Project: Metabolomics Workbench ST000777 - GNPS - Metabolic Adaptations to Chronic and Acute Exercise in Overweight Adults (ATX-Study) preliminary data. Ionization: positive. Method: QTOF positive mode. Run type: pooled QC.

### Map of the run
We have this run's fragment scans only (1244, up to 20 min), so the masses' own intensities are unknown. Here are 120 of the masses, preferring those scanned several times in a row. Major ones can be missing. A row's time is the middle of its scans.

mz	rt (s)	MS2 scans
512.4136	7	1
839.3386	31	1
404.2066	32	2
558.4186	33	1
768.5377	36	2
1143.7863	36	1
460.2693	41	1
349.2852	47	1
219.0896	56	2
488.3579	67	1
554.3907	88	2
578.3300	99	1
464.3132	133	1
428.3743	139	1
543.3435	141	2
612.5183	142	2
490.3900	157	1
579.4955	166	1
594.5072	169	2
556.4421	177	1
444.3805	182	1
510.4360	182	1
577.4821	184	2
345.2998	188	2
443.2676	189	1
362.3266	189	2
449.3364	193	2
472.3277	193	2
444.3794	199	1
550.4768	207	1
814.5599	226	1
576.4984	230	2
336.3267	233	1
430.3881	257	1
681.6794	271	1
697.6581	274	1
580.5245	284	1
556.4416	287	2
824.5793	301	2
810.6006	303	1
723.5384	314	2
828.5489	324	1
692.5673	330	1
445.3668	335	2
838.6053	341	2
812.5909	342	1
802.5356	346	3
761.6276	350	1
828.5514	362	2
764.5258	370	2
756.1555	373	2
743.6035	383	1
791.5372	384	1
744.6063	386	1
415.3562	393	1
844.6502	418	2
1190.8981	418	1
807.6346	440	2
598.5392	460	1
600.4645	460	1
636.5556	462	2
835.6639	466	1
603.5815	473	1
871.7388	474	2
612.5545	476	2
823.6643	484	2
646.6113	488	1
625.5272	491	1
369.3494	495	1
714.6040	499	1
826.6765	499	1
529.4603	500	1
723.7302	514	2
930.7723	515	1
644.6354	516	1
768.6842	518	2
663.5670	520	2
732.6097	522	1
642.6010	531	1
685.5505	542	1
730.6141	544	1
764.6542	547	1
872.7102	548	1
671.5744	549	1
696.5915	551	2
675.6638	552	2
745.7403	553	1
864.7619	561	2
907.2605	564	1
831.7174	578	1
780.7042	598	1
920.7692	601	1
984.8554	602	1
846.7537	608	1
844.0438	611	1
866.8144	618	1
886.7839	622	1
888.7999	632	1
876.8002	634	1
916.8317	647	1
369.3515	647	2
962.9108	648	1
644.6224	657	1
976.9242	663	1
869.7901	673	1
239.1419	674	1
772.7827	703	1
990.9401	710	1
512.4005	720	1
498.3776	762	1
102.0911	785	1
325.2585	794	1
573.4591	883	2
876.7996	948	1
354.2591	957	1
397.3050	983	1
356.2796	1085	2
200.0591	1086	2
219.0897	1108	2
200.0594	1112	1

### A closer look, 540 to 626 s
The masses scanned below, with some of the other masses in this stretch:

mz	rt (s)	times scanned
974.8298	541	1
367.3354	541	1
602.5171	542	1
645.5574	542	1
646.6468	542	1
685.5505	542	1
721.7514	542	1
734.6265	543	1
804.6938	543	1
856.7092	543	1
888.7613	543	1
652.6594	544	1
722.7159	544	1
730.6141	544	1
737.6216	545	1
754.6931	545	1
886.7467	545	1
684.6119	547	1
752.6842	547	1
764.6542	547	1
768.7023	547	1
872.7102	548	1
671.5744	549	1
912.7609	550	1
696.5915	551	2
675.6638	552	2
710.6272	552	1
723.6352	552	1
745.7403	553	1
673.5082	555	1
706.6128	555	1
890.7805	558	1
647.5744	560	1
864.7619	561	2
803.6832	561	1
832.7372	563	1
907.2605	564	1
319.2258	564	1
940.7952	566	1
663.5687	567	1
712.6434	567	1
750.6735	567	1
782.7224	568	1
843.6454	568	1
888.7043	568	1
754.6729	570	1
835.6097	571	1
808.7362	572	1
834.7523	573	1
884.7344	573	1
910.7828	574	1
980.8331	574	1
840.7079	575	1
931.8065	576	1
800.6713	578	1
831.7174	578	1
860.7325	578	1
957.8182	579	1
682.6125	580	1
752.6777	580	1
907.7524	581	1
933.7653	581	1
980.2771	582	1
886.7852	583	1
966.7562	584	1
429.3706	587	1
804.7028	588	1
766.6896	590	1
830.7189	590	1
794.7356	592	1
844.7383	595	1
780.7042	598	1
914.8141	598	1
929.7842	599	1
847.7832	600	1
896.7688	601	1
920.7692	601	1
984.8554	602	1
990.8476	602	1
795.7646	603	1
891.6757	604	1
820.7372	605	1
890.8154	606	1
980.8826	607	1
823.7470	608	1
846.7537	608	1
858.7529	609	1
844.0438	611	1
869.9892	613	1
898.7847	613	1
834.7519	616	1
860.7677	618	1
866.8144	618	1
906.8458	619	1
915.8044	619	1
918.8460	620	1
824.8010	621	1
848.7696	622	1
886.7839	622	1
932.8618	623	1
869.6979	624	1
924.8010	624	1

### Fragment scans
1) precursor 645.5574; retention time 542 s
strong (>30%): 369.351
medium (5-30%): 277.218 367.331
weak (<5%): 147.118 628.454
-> A weak lead: CE 18:4, C45H72O2, [M+H]+. A better scan would help confirm this.
Peak formulas, by exact mass: m/z 147.118 C11H15+; m/z 277.218 C18H29O2+; m/z 369.351 C27H45+

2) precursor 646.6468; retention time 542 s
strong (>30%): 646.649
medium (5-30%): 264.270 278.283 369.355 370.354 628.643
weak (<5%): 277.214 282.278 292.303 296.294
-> Composition C43H84NO2+; not identified further. A better scan would help confirm this.

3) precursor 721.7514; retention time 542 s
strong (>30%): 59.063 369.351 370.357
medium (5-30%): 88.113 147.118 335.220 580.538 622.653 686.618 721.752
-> Low-mass fragments fit 147.118 C11H15+, 88.113 C5H14N+.

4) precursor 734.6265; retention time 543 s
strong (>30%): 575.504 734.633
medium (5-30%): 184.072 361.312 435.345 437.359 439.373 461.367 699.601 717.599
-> [M+NH4]+ of TG 42:3, C45H80O6 (rule-based lipid annotation).
Peak formulas, by exact mass: m/z 361.312 C24H41O2+; m/z 461.367 C29H49O4+; m/z 575.504 C37H67O4+ (C8H17NO2 lost); m/z 734.633 C45H84NO6+ (precursor)

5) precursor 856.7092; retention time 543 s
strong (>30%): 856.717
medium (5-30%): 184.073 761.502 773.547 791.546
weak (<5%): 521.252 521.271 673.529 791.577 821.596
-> [M+H]+ of PC O-42:2, C50H98NO7P (rule-based lipid annotation).
Peak formulas, by exact mass: m/z 184.073 C5H15NO4P+; m/z 856.717 C50H99NO7P+ (precursor)

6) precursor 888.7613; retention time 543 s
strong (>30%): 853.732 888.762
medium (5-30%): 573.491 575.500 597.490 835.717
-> Ion C55H102NO7+, likely [M+NH4]+ of C55H98O7; structure open. Class: Glycerolipids.
Peak formulas, by exact mass: m/z 573.491 C37H65O4+; m/z 835.717 C55H95O5+ (2 H2O + NH3 lost); m/z 853.732 C55H97O6+ (H2O + NH3 lost); m/z 888.762 C55H102NO7+ (precursor)

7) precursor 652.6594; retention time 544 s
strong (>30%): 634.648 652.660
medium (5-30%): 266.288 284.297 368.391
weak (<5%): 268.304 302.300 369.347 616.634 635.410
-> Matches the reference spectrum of Cer 42:0;O2: C42H85NO3, ion [M+H]+. Class: ceramide.
Peak formulas, by exact mass: m/z 368.391 C24H50NO+; m/z 634.648 C42H84NO2+ (H2O lost); m/z 652.660 C42H86NO3+ (precursor)

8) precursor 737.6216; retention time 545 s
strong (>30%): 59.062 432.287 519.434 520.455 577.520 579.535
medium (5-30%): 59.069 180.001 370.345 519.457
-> Tentative composition C47H81N2O4+. Another ion of the same compound would help confirm this.
Peak formulas, by exact mass: m/z 519.434 C35H55N2O+; m/z 519.457 C37H59O+; m/z 520.455 C36H58NO+; m/z 577.520 C37H69O4+ (C10H12N2 lost); m/z 579.535 C37H71O4+ (C10H10N2 lost)

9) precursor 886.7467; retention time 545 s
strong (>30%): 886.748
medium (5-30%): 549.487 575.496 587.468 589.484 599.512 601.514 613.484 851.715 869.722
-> Composition C55H100NO7+; not identified further. Class: Glycerolipids.
Peak formulas, by exact mass: m/z 549.487 C35H65O4+; m/z 587.468 C37H63O5+; m/z 589.484 C37H65O5+; m/z 613.484 C39H65O5+; m/z 851.715 C55H95O6+ (H2O + NH3 lost); m/z 869.722 C55H97O7+ (NH3 lost); m/z 886.748 C55H100NO7+ (precursor)

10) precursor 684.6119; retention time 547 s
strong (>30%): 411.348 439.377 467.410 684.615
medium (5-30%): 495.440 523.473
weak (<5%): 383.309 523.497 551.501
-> Lipid: TG 38:0 (C41H78O6, [M+NH4]+).
Peak formulas, by exact mass: m/z 411.348 C25H47O4+; m/z 439.377 C27H51O4+; m/z 467.410 C29H55O4+; m/z 495.440 C31H59O4+ (C10H23NO2 lost); m/z 523.473 C33H63O4+ (C8H19NO2 lost); m/z 684.615 C41H82NO6+ (precursor)

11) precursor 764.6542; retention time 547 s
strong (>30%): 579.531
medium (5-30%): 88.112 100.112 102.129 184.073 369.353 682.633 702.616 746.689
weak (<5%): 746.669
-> Low-mass fragments fit 102.129 C6H16N+, 100.112 C6H14N+, 88.112 C5H14N+.

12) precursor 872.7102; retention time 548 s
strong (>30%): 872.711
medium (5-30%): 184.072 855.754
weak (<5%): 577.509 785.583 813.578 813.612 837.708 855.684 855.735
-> Lipid: PC 42:1 (C50H98NO8P, [M+H]+).
Peak formulas, by exact mass: m/z 855.684 C50H96O8P+ (NH3 lost); m/z 872.711 C50H99NO8P+ (precursor)

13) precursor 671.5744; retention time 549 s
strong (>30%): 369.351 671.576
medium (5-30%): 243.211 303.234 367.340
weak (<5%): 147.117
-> Likely the lipid CE 20:5 (C47H74O2, [M+H]+).
Peak formulas, by exact mass: m/z 147.117 C11H15+; m/z 243.211 C18H27+; m/z 303.234 C20H31O2+; m/z 369.351 C27H45+; m/z 671.576 C47H75O2+ (precursor)

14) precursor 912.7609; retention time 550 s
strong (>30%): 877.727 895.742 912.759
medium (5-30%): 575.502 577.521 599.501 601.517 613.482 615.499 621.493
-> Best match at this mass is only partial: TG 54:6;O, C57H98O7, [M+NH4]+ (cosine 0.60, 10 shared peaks). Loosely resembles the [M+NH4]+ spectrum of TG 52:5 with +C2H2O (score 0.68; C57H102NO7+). Losses from the precursor: NH3 to 895.742, H2O + NH3 to 877.727.

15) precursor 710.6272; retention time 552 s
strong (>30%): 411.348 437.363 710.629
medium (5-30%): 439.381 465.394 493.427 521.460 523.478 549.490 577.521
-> Level 3: TG 40:1 | C43H80O6 | [M+NH4]+.
Peak formulas, by exact mass: m/z 411.348 C25H47O4+; m/z 437.363 C27H49O4+; m/z 439.381 C27H51O4+; m/z 465.394 C29H53O4+; m/z 493.427 C31H57O4+; m/z 521.460 C33H61O4+ (C10H23NO2 lost); m/z 549.490 C35H65O4+ (C8H19NO2 lost); m/z 577.521 C37H69O4+ (C6H15NO2 lost); m/z 710.629 C43H84NO6+ (precursor)

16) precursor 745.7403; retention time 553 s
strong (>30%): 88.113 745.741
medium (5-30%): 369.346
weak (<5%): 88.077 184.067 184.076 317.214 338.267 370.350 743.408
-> Low-mass fragments fit 88.113 C5H14N+, 88.077 C4H10NO+.

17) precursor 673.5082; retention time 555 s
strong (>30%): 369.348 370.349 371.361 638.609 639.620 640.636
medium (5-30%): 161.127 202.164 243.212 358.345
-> Likely inorganic or metal-containing ion. A better scan would help confirm this.

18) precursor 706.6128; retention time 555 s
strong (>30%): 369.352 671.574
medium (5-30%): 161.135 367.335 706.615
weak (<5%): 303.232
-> [M+NH4]+ of CE 20:4;O, C47H76O3.
Peak formulas, by exact mass: m/z 303.232 C20H31O2+; m/z 367.335 C27H43+; m/z 369.352 C27H45+; m/z 706.615 C47H80NO3+ (precursor)

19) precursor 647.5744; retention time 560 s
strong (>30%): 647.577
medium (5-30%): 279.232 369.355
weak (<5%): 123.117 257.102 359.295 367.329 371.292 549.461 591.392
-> Ion C45H75O2+, likely [M+H]+ of C45H74O2; structure open. Class: Steroids and steroid derivatives.
Peak formulas, by exact mass: m/z 123.117 C9H15+; m/z 279.232 C18H31O2+; m/z 359.295 C24H39O2+; m/z 369.355 C27H45+; m/z 647.577 C45H75O2+ (precursor)

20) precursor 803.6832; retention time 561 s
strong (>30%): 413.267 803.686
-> Tentative composition C49H91N2O6+. Another ion of the same compound would help confirm this.
Peak formulas, by exact mass: m/z 413.267 C21H37N2O6+; m/z 803.686 C49H91N2O6+ (precursor)

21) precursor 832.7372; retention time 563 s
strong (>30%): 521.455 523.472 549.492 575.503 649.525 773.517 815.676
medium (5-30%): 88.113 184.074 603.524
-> Tentative composition C52H98NO6+. A better scan would help confirm this.

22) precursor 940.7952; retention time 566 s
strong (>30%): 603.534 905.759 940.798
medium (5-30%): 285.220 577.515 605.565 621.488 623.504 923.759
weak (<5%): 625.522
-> Tentative composition C59H106NO7+.
Peak formulas, by exact mass: m/z 603.534 C39H71O4+; m/z 605.565 C43H73O+; m/z 623.504 C41H67O4+; m/z 625.522 C41H69O4+; m/z 905.759 C59H101O6+ (H2O + NH3 lost); m/z 940.798 C59H106NO7+ (precursor)

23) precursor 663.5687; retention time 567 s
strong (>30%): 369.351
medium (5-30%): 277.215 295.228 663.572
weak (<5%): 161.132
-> Ion C45H75O3+, likely [M+H]+ of C45H74O3; structure open. Class: Steroids and steroid derivatives.
Structure candidates for C45H74O3 [M+H]+, most likely first: CCCCCc1oc(CCCCCCC(=O)OC2CCC3(C)C(=CCC4C3CCC3(C)C(C(C)CCCC(C)C)CCC43)C2)c(C)c1C, p=14%; none of these, p=86%
Peak formulas, by exact mass: m/z 295.228 C18H31O3+; m/z 369.351 C27H45+; m/z 663.572 C45H75O3+ (precursor)

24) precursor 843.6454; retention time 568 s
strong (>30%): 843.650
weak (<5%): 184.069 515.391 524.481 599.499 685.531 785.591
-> Tentative composition C53H88NaO6+. Another ion of the same compound would help confirm this.

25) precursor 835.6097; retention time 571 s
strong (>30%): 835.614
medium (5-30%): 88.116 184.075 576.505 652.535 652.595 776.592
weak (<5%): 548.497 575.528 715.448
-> Tentative composition C49H85N2NaO5P+. Another ion of the same compound would help confirm this.

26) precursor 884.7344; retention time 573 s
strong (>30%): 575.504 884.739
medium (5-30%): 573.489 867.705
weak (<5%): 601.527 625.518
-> Tentative composition C55H98NO7+.
Peak formulas, by exact mass: m/z 573.489 C37H65O4+; m/z 575.504 C37H67O4+; m/z 625.518 C41H69O4+; m/z 884.739 C55H98NO7+ (precursor)

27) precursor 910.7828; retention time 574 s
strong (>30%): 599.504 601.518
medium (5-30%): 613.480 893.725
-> Ion C58H104NO6+, likely [M+NH4]+ of C58H100O6; structure open. Class: Glycerolipids.
Peak formulas, by exact mass: m/z 599.504 C39H67O4+; m/z 601.518 C39H69O4+

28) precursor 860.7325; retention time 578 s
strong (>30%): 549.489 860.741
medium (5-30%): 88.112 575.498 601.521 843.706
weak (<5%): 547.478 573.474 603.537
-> Tentative composition C53H98NO7+.
Peak formulas, by exact mass: m/z 549.489 C35H65O4+; m/z 573.474 C33H65O7+; m/z 601.521 C39H69O4+; m/z 603.537 C39H71O4+; m/z 843.706 C53H95O7+ (NH3 lost); m/z 860.741 C53H98NO7+ (precursor)

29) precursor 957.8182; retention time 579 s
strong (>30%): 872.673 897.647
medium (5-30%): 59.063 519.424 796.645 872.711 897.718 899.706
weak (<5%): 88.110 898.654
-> Tentative composition C59H109N2O7+. Another ion of the same compound would help confirm this.

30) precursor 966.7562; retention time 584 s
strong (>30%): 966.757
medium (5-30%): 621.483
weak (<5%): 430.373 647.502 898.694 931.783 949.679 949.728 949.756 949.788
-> Tentative composition C63H100NO6+.

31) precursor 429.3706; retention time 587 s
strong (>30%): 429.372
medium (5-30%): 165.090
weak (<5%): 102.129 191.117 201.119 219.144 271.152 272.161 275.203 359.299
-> Tentative composition C29H49O2+. A better scan would help confirm this.

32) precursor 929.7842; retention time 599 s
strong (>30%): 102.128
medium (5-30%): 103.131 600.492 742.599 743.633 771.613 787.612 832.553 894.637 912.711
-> Low-mass fragments fit 102.128 C6H16N+.

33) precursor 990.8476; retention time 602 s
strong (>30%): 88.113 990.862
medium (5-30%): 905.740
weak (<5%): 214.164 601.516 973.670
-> Tentative composition C64H112NO6+. Class: Glycerolipids.

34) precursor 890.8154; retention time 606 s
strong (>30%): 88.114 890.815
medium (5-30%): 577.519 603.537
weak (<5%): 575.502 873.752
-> Composition C56H108NO6+; not identified further. A better scan would help confirm this.

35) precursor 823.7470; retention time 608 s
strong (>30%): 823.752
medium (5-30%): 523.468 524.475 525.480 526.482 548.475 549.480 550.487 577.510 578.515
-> Tentative composition C50H99N2O6+.
Peak formulas, by exact mass: m/z 526.482 C32H64NO4+; m/z 549.480 C34H63NO4+•; m/z 550.487 C34H64NO4+; m/z 577.510 C36H67NO4+•; m/z 578.515 C36H68NO4+; m/z 823.752 C50H99N2O6+ (precursor)

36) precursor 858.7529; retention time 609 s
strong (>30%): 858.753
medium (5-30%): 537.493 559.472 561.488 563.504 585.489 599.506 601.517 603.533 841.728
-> Composition C54H100NO6+; not identified further. Class: Glycerolipids.
Peak formulas, by exact mass: m/z 537.493 C37H63NO+•; m/z 559.472 C36H63O4+; m/z 561.488 C36H65O4+; m/z 563.504 C36H67O4+; m/z 585.489 C38H65O4+; m/z 599.506 C39H67O4+; m/z 603.533 C39H71O4+; m/z 841.728 C54H97O6+ (NH3 lost); m/z 858.753 C54H100NO6+ (precursor)

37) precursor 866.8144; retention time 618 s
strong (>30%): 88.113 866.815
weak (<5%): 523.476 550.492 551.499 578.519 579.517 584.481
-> Tentative composition C54H108NO6+.
Peak formulas, by exact mass: m/z 523.476 C33H63O4+; m/z 866.815 C54H108NO6+ (precursor)

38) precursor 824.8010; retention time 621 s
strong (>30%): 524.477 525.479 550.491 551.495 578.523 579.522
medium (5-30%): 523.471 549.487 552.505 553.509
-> Tentative composition C52H106NO5+. A better scan would help confirm this.

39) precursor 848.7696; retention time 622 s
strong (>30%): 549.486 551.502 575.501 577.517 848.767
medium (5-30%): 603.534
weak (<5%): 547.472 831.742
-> Level 3: TG 50:2 | C53H98O6 | [M+NH4]+. Sum composition; the individual chains are not resolved.
Peak formulas, by exact mass: m/z 547.472 C35H63O4+; m/z 603.534 C39H71O4+; m/z 831.742 C53H99O6+ (NH3 lost); m/z 848.767 C53H102NO6+ (precursor)

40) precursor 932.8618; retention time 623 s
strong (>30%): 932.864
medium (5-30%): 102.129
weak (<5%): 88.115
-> Tentative composition C59H114NO6+.

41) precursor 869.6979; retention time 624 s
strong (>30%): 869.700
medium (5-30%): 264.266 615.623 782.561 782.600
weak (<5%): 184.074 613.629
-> Elutes with scan 39, and the two masses fit one molecule, C53H98O6, as [M+NH4]+ there and [M+K]+ here. The ion is then C53H98KO6+.

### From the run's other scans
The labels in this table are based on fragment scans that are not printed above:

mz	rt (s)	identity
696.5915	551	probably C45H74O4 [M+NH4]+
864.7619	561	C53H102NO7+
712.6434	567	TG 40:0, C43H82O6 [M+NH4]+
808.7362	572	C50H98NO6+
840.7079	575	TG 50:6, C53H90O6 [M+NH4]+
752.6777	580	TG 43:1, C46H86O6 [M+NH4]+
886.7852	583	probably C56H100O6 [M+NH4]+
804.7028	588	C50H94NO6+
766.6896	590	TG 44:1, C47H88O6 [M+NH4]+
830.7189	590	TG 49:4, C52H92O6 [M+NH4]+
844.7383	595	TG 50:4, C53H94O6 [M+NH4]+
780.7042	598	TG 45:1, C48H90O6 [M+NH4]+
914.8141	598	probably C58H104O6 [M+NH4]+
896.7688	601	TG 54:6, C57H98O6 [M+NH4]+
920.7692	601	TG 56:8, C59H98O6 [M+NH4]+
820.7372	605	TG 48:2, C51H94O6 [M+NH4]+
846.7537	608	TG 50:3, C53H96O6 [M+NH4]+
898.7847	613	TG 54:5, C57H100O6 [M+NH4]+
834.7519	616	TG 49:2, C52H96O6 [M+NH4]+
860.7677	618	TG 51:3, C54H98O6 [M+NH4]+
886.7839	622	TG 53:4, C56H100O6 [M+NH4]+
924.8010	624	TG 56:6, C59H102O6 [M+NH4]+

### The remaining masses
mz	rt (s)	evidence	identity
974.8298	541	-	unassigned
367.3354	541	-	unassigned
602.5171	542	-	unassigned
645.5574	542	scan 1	tentatively CE 18:4, C45H72O2 [M+H]+
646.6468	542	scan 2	probably C43H84NO2+
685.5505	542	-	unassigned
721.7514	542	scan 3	unassigned
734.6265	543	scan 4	TG 42:3, C45H80O6 [M+NH4]+
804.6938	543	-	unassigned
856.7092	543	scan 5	PC O-42:2, C50H98NO7P [M+H]+
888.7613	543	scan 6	probably C55H98O7 [M+NH4]+
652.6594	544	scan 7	putatively Cer 42:0;O2, C42H85NO3 [M+H]+
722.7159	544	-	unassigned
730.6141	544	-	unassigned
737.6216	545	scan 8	tentatively C47H81N2O4+
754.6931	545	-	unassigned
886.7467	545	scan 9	C55H100NO7+
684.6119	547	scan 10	TG 38:0, C41H78O6 [M+NH4]+
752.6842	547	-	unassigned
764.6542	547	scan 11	unassigned
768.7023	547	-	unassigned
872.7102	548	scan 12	PC 42:1, C50H98NO8P [M+H]+
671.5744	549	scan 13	likely CE 20:5, C47H74O2 [M+H]+
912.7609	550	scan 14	unassigned
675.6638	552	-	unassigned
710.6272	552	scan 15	TG 40:1, C43H80O6 [M+NH4]+
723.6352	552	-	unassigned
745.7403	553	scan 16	unassigned
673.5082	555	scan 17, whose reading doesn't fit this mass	unassigned
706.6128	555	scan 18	CE 20:4;O, C47H76O3 [M+NH4]+
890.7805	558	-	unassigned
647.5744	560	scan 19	probably C45H74O2 [M+H]+
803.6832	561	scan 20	tentatively C49H91N2O6+
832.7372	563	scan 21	tentatively C52H98NO6+
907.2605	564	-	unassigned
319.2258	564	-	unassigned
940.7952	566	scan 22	tentatively C59H106NO7+
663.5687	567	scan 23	probably C45H74O3 [M+H]+
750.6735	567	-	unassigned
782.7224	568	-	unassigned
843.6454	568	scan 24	tentatively C53H88NaO6+
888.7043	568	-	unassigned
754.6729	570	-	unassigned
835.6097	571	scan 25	tentatively C49H85N2NaO5P+
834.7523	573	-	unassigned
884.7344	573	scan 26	tentatively C55H98NO7+
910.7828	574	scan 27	probably C58H100O6 [M+NH4]+
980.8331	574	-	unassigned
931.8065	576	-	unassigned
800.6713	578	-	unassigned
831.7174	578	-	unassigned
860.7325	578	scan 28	tentatively C53H98NO7+
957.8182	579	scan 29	tentatively C59H109N2O7+
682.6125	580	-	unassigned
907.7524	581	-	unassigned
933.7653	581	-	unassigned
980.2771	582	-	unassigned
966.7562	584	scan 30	tentatively C63H100NO6+
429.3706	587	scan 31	tentatively C29H49O2+
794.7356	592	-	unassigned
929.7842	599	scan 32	unassigned
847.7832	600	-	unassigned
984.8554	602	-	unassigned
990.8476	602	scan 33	tentatively C64H112NO6+
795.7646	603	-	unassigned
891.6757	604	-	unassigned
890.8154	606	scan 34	probably C56H108NO6+
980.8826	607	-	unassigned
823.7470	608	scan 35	tentatively C50H99N2O6+
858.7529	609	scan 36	C54H100NO6+
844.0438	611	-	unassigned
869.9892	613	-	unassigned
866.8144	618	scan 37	tentatively C54H108NO6+
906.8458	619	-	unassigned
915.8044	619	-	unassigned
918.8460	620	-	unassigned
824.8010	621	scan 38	tentatively C52H106NO5+
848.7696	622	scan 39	TG 50:2, C53H98O6 [M+NH4]+
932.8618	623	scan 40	tentatively C59H114NO6+
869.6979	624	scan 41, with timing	probably [M+K]+ of the molecule that gives 848.7696 (TG 50:2)

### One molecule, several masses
- At 622 s, 2 masses probably come from one molecule, TG 50:2 (C53H98O6): 848.7696 [M+NH4]+ and 869.6979 [M+K]+.